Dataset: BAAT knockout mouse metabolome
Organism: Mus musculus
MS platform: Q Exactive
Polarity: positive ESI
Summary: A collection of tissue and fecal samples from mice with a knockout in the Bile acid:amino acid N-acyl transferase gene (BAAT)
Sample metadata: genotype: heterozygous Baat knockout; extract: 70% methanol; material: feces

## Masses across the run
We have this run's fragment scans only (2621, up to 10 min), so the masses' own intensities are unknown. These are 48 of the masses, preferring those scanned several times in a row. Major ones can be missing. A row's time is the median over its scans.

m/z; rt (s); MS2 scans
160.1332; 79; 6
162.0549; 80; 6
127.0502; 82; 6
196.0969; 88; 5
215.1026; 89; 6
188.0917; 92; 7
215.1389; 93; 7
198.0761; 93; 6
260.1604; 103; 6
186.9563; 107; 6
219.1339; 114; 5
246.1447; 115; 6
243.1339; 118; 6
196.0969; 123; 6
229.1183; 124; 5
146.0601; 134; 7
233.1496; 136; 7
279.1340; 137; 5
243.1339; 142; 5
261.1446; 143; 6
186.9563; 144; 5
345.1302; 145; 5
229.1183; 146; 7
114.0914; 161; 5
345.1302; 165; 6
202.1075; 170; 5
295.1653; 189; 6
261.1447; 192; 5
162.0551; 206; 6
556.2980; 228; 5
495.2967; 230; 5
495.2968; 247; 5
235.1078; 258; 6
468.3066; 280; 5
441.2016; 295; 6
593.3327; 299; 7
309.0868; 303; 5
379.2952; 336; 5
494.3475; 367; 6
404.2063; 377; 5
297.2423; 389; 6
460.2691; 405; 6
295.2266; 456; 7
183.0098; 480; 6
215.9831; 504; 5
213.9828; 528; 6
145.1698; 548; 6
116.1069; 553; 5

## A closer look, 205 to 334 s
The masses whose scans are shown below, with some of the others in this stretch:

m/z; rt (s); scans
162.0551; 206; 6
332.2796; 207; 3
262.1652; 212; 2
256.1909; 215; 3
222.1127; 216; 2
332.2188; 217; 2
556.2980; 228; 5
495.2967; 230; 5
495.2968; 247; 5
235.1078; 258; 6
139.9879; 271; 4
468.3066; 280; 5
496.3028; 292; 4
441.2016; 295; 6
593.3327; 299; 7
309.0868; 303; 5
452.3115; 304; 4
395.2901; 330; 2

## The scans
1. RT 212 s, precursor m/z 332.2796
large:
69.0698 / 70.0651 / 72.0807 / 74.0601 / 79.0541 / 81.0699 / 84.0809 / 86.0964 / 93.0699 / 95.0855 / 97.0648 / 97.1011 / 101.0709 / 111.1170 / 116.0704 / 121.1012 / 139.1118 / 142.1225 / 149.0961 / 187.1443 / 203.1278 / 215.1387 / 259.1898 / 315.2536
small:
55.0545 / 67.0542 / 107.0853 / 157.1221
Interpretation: The ion is C18H38NO4+. Class: Fatty Acyls.
Peak formulas, by exact mass: 315.2536 C18H35O4+; 259.1898 C14H27O4+; 203.1278 C10H19O4+; 157.1221 C9H17O2+; 149.0961 C10H13O+; 139.1118 C9H15O+; 121.1012 C9H13+; 111.1170 C8H15+; 107.0853 C8H11+; 97.1011 C7H13+; 97.0648 C6H9O+; 95.0855 C7H11+; 93.0699 C7H9+; 81.0699 C6H9+; 79.0541 C6H7+; 69.0698 C5H9+; 67.0542 C5H7+; 55.0545 C4H7+

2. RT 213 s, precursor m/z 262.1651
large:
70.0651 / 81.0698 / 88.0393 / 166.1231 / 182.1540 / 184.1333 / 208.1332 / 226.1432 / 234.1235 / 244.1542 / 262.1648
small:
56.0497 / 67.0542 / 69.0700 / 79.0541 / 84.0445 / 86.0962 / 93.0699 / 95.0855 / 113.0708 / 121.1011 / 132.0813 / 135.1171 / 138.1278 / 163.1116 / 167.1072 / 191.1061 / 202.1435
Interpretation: The ion is C12H24NO5+.
Peak formulas, by exact mass: 262.1648 precursor; 244.1542 C12H22NO4+; 226.1432 C12H20NO3+; 208.1332 C12H18NO2+; 202.1435 C10H20NO3+; 184.1333 C10H18NO2+; 182.1540 C11H20NO+; 166.1231 C10H16NO+; 163.1116 C11H15O+; 138.1278 C9H16N+; 132.0813 C9H10N+; 93.0699 C7H9+; 88.0393 C3H6NO2+; 86.0962 C5H12N+; 84.0445 C4H6NO+; 81.0698 C6H9+; 79.0541 C6H7+; 70.0651 C4H8N+; 67.0542 C5H7+; 56.0497 C3H6N+

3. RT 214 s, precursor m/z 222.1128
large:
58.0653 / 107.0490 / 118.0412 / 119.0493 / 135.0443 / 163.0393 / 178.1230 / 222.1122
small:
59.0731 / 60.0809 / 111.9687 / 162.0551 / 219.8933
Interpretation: The ion is C12H16NO3+.
Peak formulas, by exact mass: 222.1122 precursor; 178.1230 C11H16NO+; 163.0393 C9H7O3+; 162.0551 C9H8NO2+; 135.0443 C8H7O2+; 119.0493 C8H7O+; 118.0412 C8H6O+•; 107.0490 C7H7O+; 60.0809 C3H10N+; 58.0653 C3H8N+

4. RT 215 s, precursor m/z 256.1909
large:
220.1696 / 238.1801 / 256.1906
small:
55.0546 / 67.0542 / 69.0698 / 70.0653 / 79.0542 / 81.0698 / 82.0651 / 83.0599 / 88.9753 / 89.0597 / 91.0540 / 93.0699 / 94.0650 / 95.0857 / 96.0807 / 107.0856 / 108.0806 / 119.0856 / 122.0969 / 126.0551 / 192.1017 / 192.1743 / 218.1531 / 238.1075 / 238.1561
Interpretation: The ion is C14H26NO3+.
Peak formulas, by exact mass: 256.1906 precursor; 238.1801 C14H24NO2+; 220.1696 C14H22NO+; 192.1743 C13H22N+; 126.0551 C6H8NO2+; 122.0969 C8H12N+; 119.0856 C9H11+; 108.0806 C7H10N+; 107.0856 C8H11+; 96.0807 C6H10N+; 95.0857 C7H11+; 94.0650 C6H8N+; 93.0699 C7H9+; 91.0540 C7H7+; 82.0651 C5H8N+; 81.0698 C6H9+; 79.0542 C6H7+; 70.0653 C4H8N+; 69.0698 C5H9+; 67.0542 C5H7+; 55.0546 C4H7+

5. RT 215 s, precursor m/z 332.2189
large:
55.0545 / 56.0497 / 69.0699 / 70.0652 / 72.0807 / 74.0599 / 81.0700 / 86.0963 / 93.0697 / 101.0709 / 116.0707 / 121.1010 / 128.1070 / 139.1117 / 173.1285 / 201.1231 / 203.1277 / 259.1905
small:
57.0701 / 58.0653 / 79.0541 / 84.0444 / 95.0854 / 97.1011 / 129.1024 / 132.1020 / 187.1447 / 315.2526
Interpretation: Likely formula C15H29N3O5 ([M+H]+, ion C15H30N3O5+).
Peak formulas, by exact mass: 259.1905 C14H27O4+; 203.1277 C10H19O4+; 201.1231 C9H17N2O3+; 187.1447 C9H19N2O2+; 173.1285 C8H17N2O2+; 139.1117 C9H15O+; 132.1020 C6H14NO2+; 129.1024 C6H13N2O+; 128.1070 C7H14NO+; 121.1010 C9H13+; 116.0707 C5H10NO2+; 101.0709 C4H9N2O+; 97.1011 C7H13+; 95.0854 C7H11+; 93.0697 C7H9+; 86.0963 C5H12N+; 84.0444 C4H6NO+; 81.0700 C6H9+; 79.0541 C6H7+; 74.0599 C3H8NO+; 72.0807 C4H10N+; 70.0652 C4H8N+; 69.0699 C5H9+; 58.0653 C3H8N+; 57.0701 C4H9+; 56.0497 C3H6N+; 55.0545 C4H7+
Structure candidates for C15H29N3O5 [M+H]+, most likely first: Thr-Val-Ile, CCC(C)C(NC(=O)C(NC(=O)C(N)C(C)O)C(C)C)C(=O)O (0.21); Thr-Val-Leu, CC(C)CC(NC(=O)C(NC(=O)C(N)C(C)O)C(C)C)C(=O)O (0.17); other (0.62)

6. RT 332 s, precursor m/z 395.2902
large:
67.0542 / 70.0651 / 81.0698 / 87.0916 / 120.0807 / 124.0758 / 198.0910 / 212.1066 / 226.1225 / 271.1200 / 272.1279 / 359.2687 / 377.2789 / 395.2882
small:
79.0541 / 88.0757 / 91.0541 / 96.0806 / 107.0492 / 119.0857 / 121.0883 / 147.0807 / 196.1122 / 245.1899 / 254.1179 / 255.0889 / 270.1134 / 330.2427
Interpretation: Likely formula C22H38N2O4 ([M+H]+, ion C22H39N2O4+). A better scan would help confirm this.
Peak formulas, by exact mass: 395.2882 precursor; 377.2789 C22H37N2O3+; 359.2687 C22H35N2O2+; 330.2427 C21H32NO2+; 245.1899 C17H25O+; 212.1066 C14H14NO+; 198.0910 C13H12NO+; 196.1122 C14H14N+; 147.0807 C10H11O+; 124.0758 C7H10NO+; 120.0807 C8H10N+; 119.0857 C9H11+; 107.0492 C7H7O+; 96.0806 C6H10N+; 91.0541 C7H7+; 88.0757 C4H10NO+; 87.0916 C4H11N2+; 81.0698 C6H9+; 79.0541 C6H7+; 70.0651 C4H8N+; 67.0542 C5H7+

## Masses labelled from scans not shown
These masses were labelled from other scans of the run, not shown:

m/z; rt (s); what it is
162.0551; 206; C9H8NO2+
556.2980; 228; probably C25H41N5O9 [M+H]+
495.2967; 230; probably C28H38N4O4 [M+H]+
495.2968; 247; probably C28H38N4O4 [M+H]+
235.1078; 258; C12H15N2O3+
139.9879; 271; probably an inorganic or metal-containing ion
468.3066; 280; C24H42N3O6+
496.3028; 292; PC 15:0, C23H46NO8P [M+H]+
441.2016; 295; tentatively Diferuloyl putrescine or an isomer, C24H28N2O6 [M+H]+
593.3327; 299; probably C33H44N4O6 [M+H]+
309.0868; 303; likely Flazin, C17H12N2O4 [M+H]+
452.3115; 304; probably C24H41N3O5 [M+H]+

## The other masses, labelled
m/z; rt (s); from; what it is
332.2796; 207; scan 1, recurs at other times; C18H38NO4+ (perhaps background, or a peak's tail)
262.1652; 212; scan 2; C12H24NO5+
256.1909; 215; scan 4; C14H26NO3+
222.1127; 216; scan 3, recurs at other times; C12H16NO3+ (perhaps background, or a peak's tail)
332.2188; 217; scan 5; probably C15H29N3O5 [M+H]+
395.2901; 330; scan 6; probably C22H38N2O4 [M+H]+